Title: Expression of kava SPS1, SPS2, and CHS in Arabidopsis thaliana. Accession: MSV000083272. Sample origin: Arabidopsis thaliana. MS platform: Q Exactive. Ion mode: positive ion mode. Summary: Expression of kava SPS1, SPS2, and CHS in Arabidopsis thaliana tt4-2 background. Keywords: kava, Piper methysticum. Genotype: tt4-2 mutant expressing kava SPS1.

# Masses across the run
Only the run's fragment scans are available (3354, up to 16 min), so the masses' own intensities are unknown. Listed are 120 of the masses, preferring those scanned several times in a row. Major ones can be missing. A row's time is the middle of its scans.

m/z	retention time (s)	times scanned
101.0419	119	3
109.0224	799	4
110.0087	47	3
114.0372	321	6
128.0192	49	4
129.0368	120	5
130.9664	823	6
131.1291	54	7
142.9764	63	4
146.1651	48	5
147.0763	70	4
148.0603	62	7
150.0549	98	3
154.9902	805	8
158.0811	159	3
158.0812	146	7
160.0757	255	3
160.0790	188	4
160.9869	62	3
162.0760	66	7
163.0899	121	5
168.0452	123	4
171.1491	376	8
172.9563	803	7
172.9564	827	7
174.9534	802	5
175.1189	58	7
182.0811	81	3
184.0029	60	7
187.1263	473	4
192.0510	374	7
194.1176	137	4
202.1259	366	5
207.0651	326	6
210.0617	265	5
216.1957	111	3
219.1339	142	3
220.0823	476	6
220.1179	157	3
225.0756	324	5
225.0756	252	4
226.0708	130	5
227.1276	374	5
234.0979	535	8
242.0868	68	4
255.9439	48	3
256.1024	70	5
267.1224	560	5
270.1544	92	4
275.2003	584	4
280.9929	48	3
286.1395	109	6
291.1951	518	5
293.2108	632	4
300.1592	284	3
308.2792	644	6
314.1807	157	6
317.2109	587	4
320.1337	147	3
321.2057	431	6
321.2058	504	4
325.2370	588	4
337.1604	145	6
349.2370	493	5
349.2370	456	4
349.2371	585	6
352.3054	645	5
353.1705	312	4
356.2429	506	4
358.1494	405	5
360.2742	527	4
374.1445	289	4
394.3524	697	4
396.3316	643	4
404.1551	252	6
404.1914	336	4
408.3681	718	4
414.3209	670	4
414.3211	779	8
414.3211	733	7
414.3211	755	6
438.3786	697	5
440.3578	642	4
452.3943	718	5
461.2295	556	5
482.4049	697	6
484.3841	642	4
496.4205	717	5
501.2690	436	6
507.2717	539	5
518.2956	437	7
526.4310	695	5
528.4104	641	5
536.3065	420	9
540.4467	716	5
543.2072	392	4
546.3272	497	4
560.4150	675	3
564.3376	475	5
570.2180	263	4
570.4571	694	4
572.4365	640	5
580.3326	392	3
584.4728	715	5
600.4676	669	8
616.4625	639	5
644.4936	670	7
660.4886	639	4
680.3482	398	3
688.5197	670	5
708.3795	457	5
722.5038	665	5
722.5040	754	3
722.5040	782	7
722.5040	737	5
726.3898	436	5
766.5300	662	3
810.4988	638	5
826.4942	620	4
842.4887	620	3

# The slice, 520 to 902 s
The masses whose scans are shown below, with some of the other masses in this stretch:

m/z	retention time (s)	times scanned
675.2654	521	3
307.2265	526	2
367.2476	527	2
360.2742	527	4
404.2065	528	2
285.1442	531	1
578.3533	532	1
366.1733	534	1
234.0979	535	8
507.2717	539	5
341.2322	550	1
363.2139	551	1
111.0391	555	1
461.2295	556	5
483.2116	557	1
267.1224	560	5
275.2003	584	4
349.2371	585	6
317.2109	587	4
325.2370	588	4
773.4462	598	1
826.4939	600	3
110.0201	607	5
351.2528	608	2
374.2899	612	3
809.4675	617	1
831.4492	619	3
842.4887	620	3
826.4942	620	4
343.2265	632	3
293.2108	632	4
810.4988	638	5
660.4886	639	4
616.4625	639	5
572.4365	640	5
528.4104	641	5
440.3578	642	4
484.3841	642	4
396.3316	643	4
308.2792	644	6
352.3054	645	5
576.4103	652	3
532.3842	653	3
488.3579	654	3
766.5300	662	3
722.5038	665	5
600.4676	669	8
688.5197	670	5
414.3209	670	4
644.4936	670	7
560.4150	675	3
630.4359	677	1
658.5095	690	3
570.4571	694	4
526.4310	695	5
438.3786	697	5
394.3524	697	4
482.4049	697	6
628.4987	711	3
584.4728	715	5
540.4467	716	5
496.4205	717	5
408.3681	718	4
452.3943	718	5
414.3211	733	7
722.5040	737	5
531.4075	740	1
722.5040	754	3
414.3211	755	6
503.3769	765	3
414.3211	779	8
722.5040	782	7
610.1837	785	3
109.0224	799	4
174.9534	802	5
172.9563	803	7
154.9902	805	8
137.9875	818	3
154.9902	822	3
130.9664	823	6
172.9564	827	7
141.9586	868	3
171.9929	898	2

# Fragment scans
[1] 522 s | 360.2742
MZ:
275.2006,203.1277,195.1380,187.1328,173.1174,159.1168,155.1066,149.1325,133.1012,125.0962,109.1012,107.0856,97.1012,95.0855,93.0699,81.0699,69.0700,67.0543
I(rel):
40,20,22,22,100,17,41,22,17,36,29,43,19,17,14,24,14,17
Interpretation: The ion is C19H38NO5+. Class: Fatty Acyls.
Fragment ions:
- 67.0543: C5H7+
- 69.0700: C5H9+
- 81.0699: C6H9+
- 93.0699: C7H9+
- 95.0855: C7H11+
- 97.1012: C7H13+
- 107.0856: C8H11+
- 109.1012: C8H13+
- 125.0962: C8H13O+
- 133.1012: C10H13+
- 149.1325: C11H17+
- 155.1066: C9H15O2+
- 159.1168: C12H15+
- 173.1174: C9H17O3+
- 187.1328: C10H19O3+
- 195.1380: C12H19O2+
- 203.1277: C10H19O4+
- 275.2006: C18H27O2+

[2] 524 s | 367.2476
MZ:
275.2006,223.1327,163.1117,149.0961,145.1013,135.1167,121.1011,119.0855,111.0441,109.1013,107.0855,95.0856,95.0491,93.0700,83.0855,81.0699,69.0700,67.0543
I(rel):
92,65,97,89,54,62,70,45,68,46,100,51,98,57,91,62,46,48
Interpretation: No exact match. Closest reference: FA 18:2;O3 ([M+H-H2O]+ 311.2217), shifted by +56.0262 (+C3H4O). Ion formula C21H35O5+. The link is tentative.
Fragment ions:
- 67.0543: C5H7+
- 69.0700: C5H9+
- 81.0699: C6H9+
- 83.0855: C6H11+
- 93.0700: C7H9+
- 95.0491: C6H7O+
- 95.0856: C7H11+
- 107.0855: C8H11+
- 109.1013: C8H13+
- 119.0855: C9H11+
- 121.1011: C9H13+
- 135.1167: C10H15+
- 145.1013: C11H13+
- 149.0961: C10H13O+
- 163.1117: C11H15O+
- 275.2006: C18H27O2+ (C3H8O3 lost)

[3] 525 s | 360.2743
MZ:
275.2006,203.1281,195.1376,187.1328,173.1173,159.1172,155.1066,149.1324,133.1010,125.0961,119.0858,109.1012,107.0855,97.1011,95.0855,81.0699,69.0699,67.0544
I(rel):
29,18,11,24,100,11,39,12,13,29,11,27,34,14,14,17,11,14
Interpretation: The ion is C19H38NO5+. Class: Fatty Acyls.
Fragment ions:
- 67.0544: C5H7+
- 69.0699: C5H9+
- 81.0699: C6H9+
- 95.0855: C7H11+
- 97.1011: C7H13+
- 107.0855: C8H11+
- 109.1012: C8H13+
- 119.0858: C9H11+
- 125.0961: C8H13O+
- 133.1010: C10H13+
- 149.1324: C11H17+
- 155.1066: C9H15O2+
- 159.1172: C12H15+
- 173.1173: C9H17O3+
- 187.1328: C10H19O3+
- 195.1376: C12H19O2+
- 203.1281: C10H19O4+
- 275.2006: C18H27O2+

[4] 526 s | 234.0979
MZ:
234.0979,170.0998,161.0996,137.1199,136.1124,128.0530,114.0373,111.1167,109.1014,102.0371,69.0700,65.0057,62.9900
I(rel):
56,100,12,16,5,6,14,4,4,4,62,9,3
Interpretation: Level 3: C10H19NOS2 | [M+H]+ | 1-isothiocyanato-8-methanesulfinyloctane or isomer | C(CCCCS(C)=O)CCCN=C=S. (Organosulfur compounds / Sulfoxides).
Fragment ions:
- 114.0373: C5H8NS+
- 128.0530: C6H10NS+
- 136.1124: C9H14N+
- 161.0996: C8H17OS+ (C2H3NS lost)
- 170.0998: C9H16NS+ (CH4OS lost)
- 234.0979: C10H20NOS2+ (precursor)

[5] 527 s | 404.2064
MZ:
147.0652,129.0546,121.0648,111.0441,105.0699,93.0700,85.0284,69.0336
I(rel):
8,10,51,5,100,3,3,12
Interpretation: Likely formula C22H26O6 ([M+NH4]+, ion C22H30NO6+).
Fragment ions:
- 69.0336: C4H5O+
- 105.0699: C8H9+
- 111.0441: C6H7O2+
- 121.0648: C8H9O+
- 129.0546: C6H9O3+
- 147.0652: C6H11O4+
Possible structures for C22H26O6 [M+NH4]+ (probability):
- Cc1ccc(C2OC3COC(c4ccc(C)cc4)OC3C(C(O)CO)O2)cc1 (47%)
- Cc1ccc(C2OCC(C(O)C(O)C3COC(c4ccc(C)cc4)O3)O2)cc1 (9%)
- Cc1ccccc1C1OC2COC(c3ccccc3C)OC2C(C(O)CO)O1 (4%)
- Cc1ccc(C2OCC(C3OC(c4ccc(C)cc4)OC3C(O)CO)O2)cc1 (3%)
- not listed (37%)

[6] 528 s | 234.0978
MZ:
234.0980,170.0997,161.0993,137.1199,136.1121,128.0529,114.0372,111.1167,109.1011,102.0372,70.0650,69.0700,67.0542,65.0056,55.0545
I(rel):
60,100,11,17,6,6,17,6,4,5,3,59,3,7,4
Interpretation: Tentative: 1-isothiocyanato-8-methanesulfinyloctane (C10H19NOS2, [M+H]+), CS(=O)CCCCCCCCN=C=S, or a close isomer. (Organosulfur compounds > Sulfoxides).
Fragment ions:
- 114.0372: C5H8NS+
- 128.0529: C6H10NS+
- 136.1121: C9H14N+
- 161.0993: C8H17OS+ (C2H3NS lost)
- 170.0997: C9H16NS+ (CH4OS lost)
- 234.0980: C10H20NOS2+ (precursor)

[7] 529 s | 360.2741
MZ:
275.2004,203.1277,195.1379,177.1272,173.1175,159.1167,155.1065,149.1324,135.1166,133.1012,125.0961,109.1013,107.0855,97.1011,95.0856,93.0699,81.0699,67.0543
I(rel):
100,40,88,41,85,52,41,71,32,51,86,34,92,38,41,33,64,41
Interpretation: The ion is C19H38NO5+.
Fragment ions:
- 67.0543: C5H7+
- 81.0699: C6H9+
- 93.0699: C7H9+
- 95.0856: C7H11+
- 97.1011: C7H13+
- 107.0855: C8H11+
- 109.1013: C8H13+
- 125.0961: C8H13O+
- 133.1012: C10H13+
- 135.1166: C10H15+
- 149.1324: C11H17+
- 155.1065: C9H15O2+
- 159.1167: C12H15+
- 173.1175: C9H17O3+
- 177.1272: C12H17O+
- 195.1379: C12H19O2+
- 203.1277: C10H19O4+
- 275.2004: C18H27O2+

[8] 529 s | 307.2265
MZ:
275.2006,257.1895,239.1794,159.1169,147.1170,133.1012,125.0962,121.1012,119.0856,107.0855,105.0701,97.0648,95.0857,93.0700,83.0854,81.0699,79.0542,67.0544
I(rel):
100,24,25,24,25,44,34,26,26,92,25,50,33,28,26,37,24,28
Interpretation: The ion is C19H31O3+.
Fragment ions:
- 67.0544: C5H7+
- 79.0542: C6H7+
- 81.0699: C6H9+
- 83.0854: C6H11+
- 93.0700: C7H9+
- 95.0857: C7H11+
- 97.0648: C6H9O+
- 105.0701: C8H9+
- 107.0855: C8H11+
- 119.0856: C9H11+
- 121.1012: C9H13+
- 125.0962: C8H13O+
- 133.1012: C10H13+
- 147.1170: C11H15+
- 159.1169: C12H15+
- 239.1794: C18H23+
- 257.1895: C18H25O+
- 275.2006: C18H27O2+ (CH4O lost)

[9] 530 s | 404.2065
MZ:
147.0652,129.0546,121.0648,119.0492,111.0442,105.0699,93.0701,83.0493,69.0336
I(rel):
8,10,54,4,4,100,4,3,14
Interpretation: Likely formula C22H26O6 ([M+NH4]+, ion C22H30NO6+).
Fragment ions:
- 69.0336: C4H5O+
- 105.0699: C8H9+
- 111.0442: C6H7O2+
- 121.0648: C8H9O+
- 129.0546: C6H9O3+
- 147.0652: C6H11O4+
Possible structures for C22H26O6 [M+NH4]+ (probability):
- Cc1ccc(C2OC3COC(c4ccc(C)cc4)OC3C(C(O)CO)O2)cc1 (47%)
- Cc1ccc(C2OCC(C(O)C(O)C3COC(c4ccc(C)cc4)O3)O2)cc1 (9%)
- Cc1ccccc1C1OC2COC(c3ccccc3C)OC2C(C(O)CO)O1 (4%)
- Cc1ccc(C2OCC(C3OC(c4ccc(C)cc4)OC3C(O)CO)O2)cc1 (3%)
- not listed (37%)

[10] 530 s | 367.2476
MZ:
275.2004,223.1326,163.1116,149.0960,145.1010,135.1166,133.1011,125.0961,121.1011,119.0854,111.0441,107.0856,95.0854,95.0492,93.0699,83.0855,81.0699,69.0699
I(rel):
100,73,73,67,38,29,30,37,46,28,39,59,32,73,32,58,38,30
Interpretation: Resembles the [M+H-H2O]+ spectrum of FA 18:2;O3 (m/z 311.2217); the precursor differs by +C3H4O. That gives C21H35O5+. The link is tentative.
Fragment ions:
- 69.0699: C5H9+
- 81.0699: C6H9+
- 83.0855: C6H11+
- 93.0699: C7H9+
- 95.0492: C6H7O+
- 95.0854: C7H11+
- 107.0856: C8H11+
- 119.0854: C9H11+
- 121.1011: C9H13+
- 125.0961: C8H13O+
- 133.1011: C10H13+
- 135.1166: C10H15+
- 145.1010: C11H13+
- 149.0960: C10H13O+
- 163.1116: C11H15O+
- 275.2004: C18H27O2+ (C3H8O3 lost)

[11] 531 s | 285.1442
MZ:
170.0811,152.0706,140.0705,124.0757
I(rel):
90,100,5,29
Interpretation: Ion formula probably C13H21N2O5+.
Fragment ions:
- 124.0757: C7H10NO+
- 140.0705: C7H10NO2+
- 152.0706: C8H10NO2+
- 170.0811: C8H12NO3+

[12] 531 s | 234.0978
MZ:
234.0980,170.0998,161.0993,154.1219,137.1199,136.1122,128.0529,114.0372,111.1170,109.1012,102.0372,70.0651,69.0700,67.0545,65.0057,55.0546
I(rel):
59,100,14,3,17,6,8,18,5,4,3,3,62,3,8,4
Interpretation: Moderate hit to 1-isothiocyanato-8-methanesulfinyloctane, CS(=O)CCCCCCCCN=C=S; C10H19NOS2 as [M+H]+. The formula is firmer than the structure.
Fragment ions:
- 114.0372: C5H8NS+
- 128.0529: C6H10NS+
- 136.1122: C9H14N+
- 161.0993: C8H17OS+ (C2H3NS lost)
- 170.0998: C9H16NS+ (CH4OS lost)
- 234.0980: C10H20NOS2+ (precursor)

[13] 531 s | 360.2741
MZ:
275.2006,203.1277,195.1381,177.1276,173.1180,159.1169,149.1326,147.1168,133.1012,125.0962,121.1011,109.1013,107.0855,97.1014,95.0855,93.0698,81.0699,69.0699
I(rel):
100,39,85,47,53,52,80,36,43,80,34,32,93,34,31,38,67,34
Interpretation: Likely formula C19H34O5 ([M+NH4]+, ion C19H38NO5+).
Fragment ions:
- 69.0699: C5H9+
- 81.0699: C6H9+
- 93.0698: C7H9+
- 95.0855: C7H11+
- 97.1014: C7H13+
- 107.0855: C8H11+
- 109.1013: C8H13+
- 121.1011: C9H13+
- 125.0962: C8H13O+
- 133.1012: C10H13+
- 147.1168: C11H15+
- 149.1326: C11H17+
- 159.1169: C12H15+
- 173.1180: C9H17O3+
- 177.1276: C12H17O+
- 195.1381: C12H19O2+
- 203.1277: C10H19O4+
- 275.2006: C18H27O2+

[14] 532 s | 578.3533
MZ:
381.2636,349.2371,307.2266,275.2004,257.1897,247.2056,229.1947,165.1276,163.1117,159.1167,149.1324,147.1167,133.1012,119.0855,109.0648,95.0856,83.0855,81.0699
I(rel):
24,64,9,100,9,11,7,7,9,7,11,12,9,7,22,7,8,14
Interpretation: Likely formula C28H48O11 ([M+NH4]+, ion C28H52NO11+).
Fragment ions:
- 81.0699: C6H9+
- 83.0855: C6H11+
- 95.0856: C7H11+
- 109.0648: C7H9O+
- 119.0855: C9H11+
- 133.1012: C10H13+
- 147.1167: C11H15+
- 149.1324: C11H17+
- 159.1167: C12H15+
- 163.1117: C11H15O+
- 165.1276: C11H17O+
- 229.1947: C17H25+
- 247.2056: C17H27O+
- 257.1897: C18H25O+
- 275.2004: C18H27O2+
- 307.2266: C19H31O3+
- 381.2636: C22H37O5+

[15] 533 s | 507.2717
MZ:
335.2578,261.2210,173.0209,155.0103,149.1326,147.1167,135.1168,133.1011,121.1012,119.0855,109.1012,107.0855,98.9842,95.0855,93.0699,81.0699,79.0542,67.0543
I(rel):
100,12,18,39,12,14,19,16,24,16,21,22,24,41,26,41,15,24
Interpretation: Lipid LPG 18:3 (C24H43O9P, [M+H]+); chains and positions are not fixed.
Fragment ions:
- 67.0543: C5H7+
- 79.0542: C6H7+
- 81.0699: C6H9+
- 93.0699: C7H9+
- 95.0855: C7H11+
- 98.9842: H4O4P+
- 107.0855: C8H11+
- 109.1012: C8H13+
- 119.0855: C9H11+
- 121.1012: C9H13+
- 133.1011: C10H13+
- 135.1168: C10H15+
- 147.1167: C11H15+
- 149.1326: C11H17+
- 155.0103: C3H8O5P+
- 173.0209: C3H10O6P+
- 261.2210: C18H29O+
- 335.2578: C21H35O3+

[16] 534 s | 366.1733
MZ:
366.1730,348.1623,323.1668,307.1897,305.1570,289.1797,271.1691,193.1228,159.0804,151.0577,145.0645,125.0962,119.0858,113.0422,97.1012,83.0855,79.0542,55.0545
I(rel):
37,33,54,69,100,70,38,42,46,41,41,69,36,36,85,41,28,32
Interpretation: The ion is C19H28NO4S+.
Fragment ions:
- 55.0545: C4H7+
- 79.0542: C6H7+
- 83.0855: C6H11+
- 97.1012: C7H13+
- 113.0422: C6H9S+
- 119.0858: C9H11+
- 125.0962: C8H13O+
- 145.0645: C10H9O+
- 151.0577: C9H11S+
- 159.0804: C11H11O+
- 193.1228: C12H17O2+
- 271.1691: C18H23O2+ (CH5NO2S lost)
- 289.1797: C18H25O3+ (CH3NOS lost)
- 305.1570: C18H25O2S+ (CH3NO2 lost)
- 307.1897: C18H27O4+ (CHNS lost)
- 323.1668: C18H27O3S+ (HNCO lost)
- 348.1623: C19H26NO3S+ (H2O lost)
- 366.1730: C19H28NO4S+ (precursor)

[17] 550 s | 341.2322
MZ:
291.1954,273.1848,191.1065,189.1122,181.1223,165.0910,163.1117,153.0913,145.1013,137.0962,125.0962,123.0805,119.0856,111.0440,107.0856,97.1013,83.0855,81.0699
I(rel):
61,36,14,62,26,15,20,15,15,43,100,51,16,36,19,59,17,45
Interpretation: Tentatively the lipid FA 18:3;O3 methyl ester (C19H32O5, [M+H]+).
Fragment ions:
- 81.0699: C6H9+
- 83.0855: C6H11+
- 97.1013: C7H13+
- 107.0856: C8H11+
- 111.0440: C6H7O2+
- 119.0856: C9H11+
- 123.0805: C8H11O+
- 125.0962: C8H13O+
- 137.0962: C9H13O+
- 145.1013: C11H13+
- 153.0913: C9H13O2+
- 163.1117: C11H15O+
- 165.0910: C10H13O2+
- 181.1223: C11H17O2+
- 189.1122: C9H17O4+
- 273.1848: C18H25O2+
- 291.1954: C18H27O3+

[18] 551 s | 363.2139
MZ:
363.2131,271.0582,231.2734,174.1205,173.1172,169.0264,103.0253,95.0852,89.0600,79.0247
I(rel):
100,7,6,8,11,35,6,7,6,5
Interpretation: Comes out with scan 17, and together they fit one molecule, C19H32O5, as [M+H]+ there and [M+Na]+ here. Tentatively the lipid FA 18:3;O3 methyl ester (C19H32O5, [M+Na]+). This ion alone may not settle the call.
Fragment ions:
- 95.0852: C7H11+
- 173.1172: C9H17O3+
- 363.2131: C19H32NaO5+ (precursor)

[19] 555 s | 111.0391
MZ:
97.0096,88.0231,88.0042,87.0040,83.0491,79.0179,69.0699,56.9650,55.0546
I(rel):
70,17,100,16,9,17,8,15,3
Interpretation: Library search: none. No confident formula.

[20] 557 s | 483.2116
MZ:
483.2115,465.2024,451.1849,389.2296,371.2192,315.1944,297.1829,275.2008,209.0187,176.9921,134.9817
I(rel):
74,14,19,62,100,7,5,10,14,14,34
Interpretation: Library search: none. Ranked ion formulas (unconfirmed): C22H37NaO8P+ 0.69. If right, neutral C22H37O8P, [M+Na]+. Assuming C22H37NaO8P+: fragment formulas: 465.2024 C22H35NaO7P+, 451.1849 C21H33NaO7P+, 389.2296 C21H34NaO5+, 275.2008 C18H27O2+, 209.0187 C4H11NaO6P+, 176.9921 C3H7NaO5P+, 134.9817 CH5NaO4P+. Mass differences fit H2O to 465.2024, CH4O to 451.1849.

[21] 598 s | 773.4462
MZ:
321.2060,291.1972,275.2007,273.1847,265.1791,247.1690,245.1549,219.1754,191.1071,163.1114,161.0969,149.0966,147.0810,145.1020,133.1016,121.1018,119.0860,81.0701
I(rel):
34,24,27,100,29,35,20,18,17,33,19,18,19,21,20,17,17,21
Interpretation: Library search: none. No confident formula. Low-mass fragments fit 163.1114 C11H15O+, 133.1016 C10H13+, 119.0860 C9H11+, 81.0701 C6H9+.

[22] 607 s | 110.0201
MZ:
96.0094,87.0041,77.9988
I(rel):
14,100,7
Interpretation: Reads as inorganic or metal-containing ion.

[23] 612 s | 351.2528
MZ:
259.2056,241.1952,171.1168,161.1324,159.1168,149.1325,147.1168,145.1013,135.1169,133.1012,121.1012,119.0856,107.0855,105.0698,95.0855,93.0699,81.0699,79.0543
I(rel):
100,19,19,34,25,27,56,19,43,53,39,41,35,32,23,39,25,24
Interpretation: Likely formula C21H34O4 ([M+H]+, ion C21H35O4+).
Fragment ions:
- 79.0543: C6H7+
- 81.0699: C6H9+
- 93.0699: C7H9+
- 95.0855: C7H11+
- 105.0698: C8H9+
- 107.0855: C8H11+
- 119.0856: C9H11+
- 121.1012: C9H13+
- 133.1012: C10H13+
- 135.1169: C10H15+
- 145.1013: C11H13+
- 147.1168: C11H15+
- 149.1325: C11H17+
- 159.1168: C12H15+
- 161.1324: C12H17+
- 171.1168: C13H15+
- 241.1952: C18H25+
- 259.2056: C18H27O+ (C3H8O3 lost)

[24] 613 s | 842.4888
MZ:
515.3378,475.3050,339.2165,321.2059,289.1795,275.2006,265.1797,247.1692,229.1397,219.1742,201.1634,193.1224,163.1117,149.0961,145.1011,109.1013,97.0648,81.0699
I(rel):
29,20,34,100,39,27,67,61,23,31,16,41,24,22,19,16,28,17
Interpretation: Ion formula probably C43H72NO15+.
Fragment ions:
- 81.0699: C6H9+
- 97.0648: C6H9O+
- 109.1013: C8H13+
- 145.1011: C11H13+
- 149.0961: C10H13O+
- 163.1117: C11H15O+
- 193.1224: C12H17O2+
- 201.1634: C15H21+
- 219.1742: C15H23O+
- 247.1692: C16H23O2+
- 265.1797: C16H25O3+
- 275.2006: C18H27O2+
- 289.1795: C18H25O3+
- 321.2059: C19H29O4+
- 339.2165: C19H31O5+
- 475.3050: C28H43O6+
- 515.3378: C31H47O6+

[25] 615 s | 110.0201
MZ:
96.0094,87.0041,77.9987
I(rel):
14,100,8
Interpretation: Reads as inorganic or metal-containing ion.

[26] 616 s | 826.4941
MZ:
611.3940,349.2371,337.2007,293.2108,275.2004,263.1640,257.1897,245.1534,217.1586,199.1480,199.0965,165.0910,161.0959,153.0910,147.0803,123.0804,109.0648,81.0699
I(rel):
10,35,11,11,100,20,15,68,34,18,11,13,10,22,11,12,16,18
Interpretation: Likely formula C43H68O14 ([M+NH4]+, ion C43H72NO14+).
Fragment ions:
- 81.0699: C6H9+
- 109.0648: C7H9O+
- 123.0804: C8H11O+
- 147.0803: C10H11O+
- 153.0910: C9H13O2+
- 161.0959: C11H13O+
- 165.0910: C10H13O2+
- 199.0965: C10H15O4+
- 199.1480: C15H19+
- 217.1586: C15H21O+
- 245.1534: C16H21O2+
- 257.1897: C18H25O+
- 263.1640: C16H23O3+
- 275.2004: C18H27O2+
- 293.2108: C18H29O3+
- 337.2007: C19H29O5+
- 349.2371: C21H33O4+

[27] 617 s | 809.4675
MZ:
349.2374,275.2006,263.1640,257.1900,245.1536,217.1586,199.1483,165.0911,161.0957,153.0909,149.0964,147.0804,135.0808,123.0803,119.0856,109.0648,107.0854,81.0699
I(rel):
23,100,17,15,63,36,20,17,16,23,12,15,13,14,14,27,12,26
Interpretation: Elutes with scan 26, and together they fit one molecule, C43H68O14, as [M+NH4]+ there and [M+H]+ here. The ion is then C43H69O14+.
Fragment ions:
- 81.0699: C6H9+
- 107.0854: C8H11+
- 109.0648: C7H9O+
- 119.0856: C9H11+
- 123.0803: C8H11O+
- 135.0808: C9H11O+
- 147.0804: C10H11O+
- 149.0964: C10H13O+
- 153.0909: C9H13O2+
- 161.0957: C11H13O+
- 165.0911: C10H13O2+
- 199.1483: C15H19+
- 217.1586: C15H21O+
- 245.1536: C16H21O2+
- 257.1900: C18H25O+
- 263.1640: C16H23O3+
- 275.2006: C18H27O2+
- 349.2374: C21H33O4+

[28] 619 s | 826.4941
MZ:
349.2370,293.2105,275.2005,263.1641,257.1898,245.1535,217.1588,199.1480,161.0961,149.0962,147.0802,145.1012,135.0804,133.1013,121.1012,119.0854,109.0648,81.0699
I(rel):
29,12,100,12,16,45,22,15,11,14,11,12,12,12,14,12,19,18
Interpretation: Likely formula C43H68O14 ([M+NH4]+, ion C43H72NO14+).
Fragment ions:
- 81.0699: C6H9+
- 109.0648: C7H9O+
- 119.0854: C9H11+
- 121.1012: C9H13+
- 133.1013: C10H13+
- 135.0804: C9H11O+
- 145.1012: C11H13+
- 147.0802: C10H11O+
- 149.0962: C10H13O+
- 161.0961: C11H13O+
- 199.1480: C15H19+
- 217.1588: C15H21O+
- 245.1535: C16H21O2+
- 257.1898: C18H25O+
- 263.1641: C16H23O3+
- 275.2005: C18H27O2+
- 293.2105: C18H29O3+
- 349.2370: C21H33O4+

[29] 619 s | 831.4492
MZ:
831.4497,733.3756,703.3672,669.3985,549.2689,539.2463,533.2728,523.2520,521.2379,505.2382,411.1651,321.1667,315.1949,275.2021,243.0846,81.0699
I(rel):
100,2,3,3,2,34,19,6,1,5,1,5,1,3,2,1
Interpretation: Comes out with scan 26, and the two masses fit one molecule, C43H68O14, as [M+NH4]+ there and [M+Na]+ here. The ion is then C43H68NaO14+.
Fragment ions:
- 243.0846: C9H16NaO6+
- 321.1667: C16H26NaO5+
- 523.2520: C25H40NaO10+
- 533.2728: C27H42NaO9+
- 539.2463: C25H40NaO11+
- 549.2689: C29H41O10+
- 669.3985: C37H58NaO9+
- 733.3756: C37H58NaO13+ (C6H10O lost)
- 831.4497: C43H68NaO14+ (precursor)

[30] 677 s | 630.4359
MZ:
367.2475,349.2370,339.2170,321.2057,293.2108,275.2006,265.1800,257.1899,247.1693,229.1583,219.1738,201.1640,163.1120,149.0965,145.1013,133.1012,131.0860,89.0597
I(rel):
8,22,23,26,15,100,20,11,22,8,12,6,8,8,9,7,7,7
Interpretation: Ion formula probably C37H60NO7+.
Fragment ions:
- 131.0860: C10H11+
- 133.1012: C10H13+
- 145.1013: C11H13+
- 149.0965: C10H13O+
- 163.1120: C11H15O+
- 201.1640: C15H21+
- 219.1738: C15H23O+
- 229.1583: C16H21O+
- 247.1693: C16H23O2+
- 257.1899: C18H25O+
- 265.1800: C16H25O3+
- 275.2006: C18H27O2+
- 293.2108: C18H29O3+
- 321.2057: C19H29O4+
- 339.2170: C19H31O5+
- 349.2370: C21H33O4+
- 367.2475: C21H35O5+

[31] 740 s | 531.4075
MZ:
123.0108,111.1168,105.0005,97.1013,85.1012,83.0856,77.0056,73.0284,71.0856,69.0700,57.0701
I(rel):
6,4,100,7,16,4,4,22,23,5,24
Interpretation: [M+H]+ of C30H58O5S; probably CCCCCCCCCCCCOC(=O)CCSCCC(=O)OCCCCCCC(O)CCCCC or a near isomer. Class: Carboxylic acids and derivatives.
Fragment ions:
- 57.0701: C4H9+
- 69.0700: C5H9+
- 71.0856: C5H11+
- 73.0284: C3H5O2+
- 83.0856: C6H11+
- 85.1012: C6H13+
- 97.1013: C7H13+
- 105.0005: C3H5O2S+
- 111.1168: C8H15+
- 123.0108: C3H7O3S+

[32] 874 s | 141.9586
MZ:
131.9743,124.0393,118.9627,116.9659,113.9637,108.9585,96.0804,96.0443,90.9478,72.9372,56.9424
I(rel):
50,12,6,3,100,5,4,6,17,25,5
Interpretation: Reads as inorganic or metal-containing ion.

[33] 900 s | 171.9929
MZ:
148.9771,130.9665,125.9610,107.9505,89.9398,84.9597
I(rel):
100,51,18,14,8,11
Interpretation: Reads as inorganic or metal-containing ion.

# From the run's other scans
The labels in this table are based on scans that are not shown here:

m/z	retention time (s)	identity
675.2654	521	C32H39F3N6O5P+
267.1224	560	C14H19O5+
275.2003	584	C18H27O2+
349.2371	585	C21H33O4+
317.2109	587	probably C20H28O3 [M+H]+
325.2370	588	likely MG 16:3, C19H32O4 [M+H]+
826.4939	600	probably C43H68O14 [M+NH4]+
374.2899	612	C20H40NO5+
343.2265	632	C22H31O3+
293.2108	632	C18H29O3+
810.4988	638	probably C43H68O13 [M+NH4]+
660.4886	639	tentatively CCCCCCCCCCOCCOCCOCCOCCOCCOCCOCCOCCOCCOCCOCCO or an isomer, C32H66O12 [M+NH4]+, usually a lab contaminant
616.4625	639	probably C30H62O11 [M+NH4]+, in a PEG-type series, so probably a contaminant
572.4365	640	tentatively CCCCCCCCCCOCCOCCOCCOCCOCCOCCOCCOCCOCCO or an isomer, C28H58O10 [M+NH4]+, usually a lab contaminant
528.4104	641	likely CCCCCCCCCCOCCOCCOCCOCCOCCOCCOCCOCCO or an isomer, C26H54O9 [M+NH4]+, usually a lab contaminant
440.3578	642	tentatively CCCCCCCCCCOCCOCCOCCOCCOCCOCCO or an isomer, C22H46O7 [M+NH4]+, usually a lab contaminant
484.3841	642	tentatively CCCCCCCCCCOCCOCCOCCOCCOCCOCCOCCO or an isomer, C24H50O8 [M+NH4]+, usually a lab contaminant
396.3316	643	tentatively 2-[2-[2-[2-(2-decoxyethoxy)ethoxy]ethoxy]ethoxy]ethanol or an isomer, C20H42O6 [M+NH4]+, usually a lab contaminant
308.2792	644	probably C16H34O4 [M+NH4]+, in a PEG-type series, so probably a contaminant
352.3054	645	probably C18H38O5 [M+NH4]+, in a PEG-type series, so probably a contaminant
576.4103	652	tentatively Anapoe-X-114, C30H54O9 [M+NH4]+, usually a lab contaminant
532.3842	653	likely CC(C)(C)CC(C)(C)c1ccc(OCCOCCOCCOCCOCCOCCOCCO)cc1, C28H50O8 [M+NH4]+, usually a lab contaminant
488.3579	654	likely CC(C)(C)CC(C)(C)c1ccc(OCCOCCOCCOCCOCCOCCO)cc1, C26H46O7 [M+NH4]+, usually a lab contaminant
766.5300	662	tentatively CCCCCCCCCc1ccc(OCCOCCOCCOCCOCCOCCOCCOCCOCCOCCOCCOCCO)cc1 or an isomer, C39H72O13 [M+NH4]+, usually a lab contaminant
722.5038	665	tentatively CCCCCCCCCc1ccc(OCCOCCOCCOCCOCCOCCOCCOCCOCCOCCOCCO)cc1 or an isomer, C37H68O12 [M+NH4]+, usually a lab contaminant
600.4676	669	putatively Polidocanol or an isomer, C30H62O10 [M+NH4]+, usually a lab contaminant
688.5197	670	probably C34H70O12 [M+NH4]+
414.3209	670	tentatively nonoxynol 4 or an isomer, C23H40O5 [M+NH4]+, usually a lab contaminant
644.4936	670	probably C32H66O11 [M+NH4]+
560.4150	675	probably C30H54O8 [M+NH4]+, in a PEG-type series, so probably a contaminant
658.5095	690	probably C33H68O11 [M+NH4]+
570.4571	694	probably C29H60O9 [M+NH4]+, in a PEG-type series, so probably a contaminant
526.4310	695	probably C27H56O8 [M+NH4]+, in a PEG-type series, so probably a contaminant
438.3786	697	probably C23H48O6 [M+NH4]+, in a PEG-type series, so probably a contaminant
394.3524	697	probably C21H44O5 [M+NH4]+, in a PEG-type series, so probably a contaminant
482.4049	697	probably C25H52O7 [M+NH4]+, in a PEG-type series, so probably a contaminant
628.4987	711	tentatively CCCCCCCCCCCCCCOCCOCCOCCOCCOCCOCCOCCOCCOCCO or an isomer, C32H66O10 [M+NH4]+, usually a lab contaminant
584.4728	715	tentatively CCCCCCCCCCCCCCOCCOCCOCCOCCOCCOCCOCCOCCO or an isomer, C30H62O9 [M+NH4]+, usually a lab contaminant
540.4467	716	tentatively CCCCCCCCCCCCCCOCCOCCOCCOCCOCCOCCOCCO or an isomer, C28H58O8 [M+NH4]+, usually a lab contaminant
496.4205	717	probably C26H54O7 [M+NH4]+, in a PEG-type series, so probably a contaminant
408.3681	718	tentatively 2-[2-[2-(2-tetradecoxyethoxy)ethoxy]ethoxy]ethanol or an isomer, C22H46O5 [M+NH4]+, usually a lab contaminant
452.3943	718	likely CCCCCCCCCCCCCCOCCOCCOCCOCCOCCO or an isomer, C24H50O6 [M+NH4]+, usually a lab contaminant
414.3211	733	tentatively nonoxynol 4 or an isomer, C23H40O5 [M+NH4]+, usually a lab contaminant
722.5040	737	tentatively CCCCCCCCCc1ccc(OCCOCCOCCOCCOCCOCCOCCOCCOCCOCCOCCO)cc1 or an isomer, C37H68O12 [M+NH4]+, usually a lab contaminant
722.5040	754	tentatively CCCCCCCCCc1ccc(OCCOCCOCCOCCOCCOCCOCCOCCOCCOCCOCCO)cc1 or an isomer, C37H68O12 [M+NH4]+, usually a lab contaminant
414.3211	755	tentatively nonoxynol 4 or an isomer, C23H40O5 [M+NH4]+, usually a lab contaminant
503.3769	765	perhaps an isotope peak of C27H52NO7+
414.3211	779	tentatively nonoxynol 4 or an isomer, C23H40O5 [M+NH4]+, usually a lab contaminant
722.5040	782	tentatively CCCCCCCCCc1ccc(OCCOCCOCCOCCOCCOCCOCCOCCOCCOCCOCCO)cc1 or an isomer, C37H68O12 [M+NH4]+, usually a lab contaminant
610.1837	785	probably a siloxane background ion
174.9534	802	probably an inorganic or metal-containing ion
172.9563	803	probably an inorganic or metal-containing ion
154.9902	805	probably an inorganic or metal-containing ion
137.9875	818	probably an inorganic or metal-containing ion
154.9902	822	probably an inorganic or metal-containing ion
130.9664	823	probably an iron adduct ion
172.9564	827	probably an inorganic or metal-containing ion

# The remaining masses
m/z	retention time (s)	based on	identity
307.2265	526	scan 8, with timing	probably [M+H-2H2O]+ of the molecule that gives 360.2742 (C19H34O5)
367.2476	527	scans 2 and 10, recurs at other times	C21H35O5+ (perhaps background, or a peak's tail)
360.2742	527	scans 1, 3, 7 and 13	probably C19H34O5 [M+NH4]+
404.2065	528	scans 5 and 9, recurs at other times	probably C22H26O6 [M+NH4]+ (perhaps background, or a peak's tail)
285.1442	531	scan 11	tentatively C13H21N2O5+
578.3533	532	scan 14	probably C28H48O11 [M+NH4]+
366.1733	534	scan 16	C19H28NO4S+
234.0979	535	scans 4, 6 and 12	tentatively 1-isothiocyanato-8-methanesulfinyloctane or an isomer, C10H19NOS2 [M+H]+
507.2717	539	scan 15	LPG 18:3, C24H43O9P [M+H]+
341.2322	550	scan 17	tentatively FA 18:3;O3 methyl ester, C19H32O5 [M+H]+
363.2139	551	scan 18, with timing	probably [M+Na]+ of the molecule that gives 341.2322 (tentatively FA 18:3;O3 methyl ester)
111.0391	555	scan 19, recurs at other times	unknown (perhaps background, or a peak's tail)
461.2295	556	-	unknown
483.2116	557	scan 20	unknown
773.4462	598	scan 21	unknown
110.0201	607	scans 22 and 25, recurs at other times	probably an inorganic or metal-containing ion (perhaps background, or a peak's tail)
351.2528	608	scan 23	probably C21H34O4 [M+H]+
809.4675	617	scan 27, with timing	probably [M+H]+ of the molecule that gives 826.4942 (C43H68O14)
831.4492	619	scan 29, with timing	probably [M+Na]+ of the molecule that gives 826.4942 (C43H68O14)
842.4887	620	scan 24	tentatively C43H72NO15+
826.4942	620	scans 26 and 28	probably C43H68O14 [M+NH4]+
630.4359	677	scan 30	tentatively C37H60NO7+
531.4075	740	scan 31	likely CCCCCCCCCCCCOC(=O)CCSCCC(=O)OCCCCCCC(O)CCCCC or an isomer, C30H58O5S [M+H]+, usually a lab contaminant
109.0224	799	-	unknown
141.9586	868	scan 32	probably an inorganic or metal-containing ion
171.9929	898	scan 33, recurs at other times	probably an inorganic or metal-containing ion (perhaps background, or a peak's tail)

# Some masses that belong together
- At 527 s, 2 masses probably come from one molecule, C19H34O5: 360.2742 [M+NH4]+ and 307.2265 [M+H-2H2O]+.
- At 550 s, 2 masses probably come from one molecule, tentatively FA 18:3;O3 methyl ester (C19H32O5): 341.2322 [M+H]+ and 363.2139 [M+Na]+.
- At 620 s, 3 masses probably come from one molecule, C43H68O14: 826.4942 [M+NH4]+, 809.4675 [M+H]+ and 831.4492 [M+Na]+.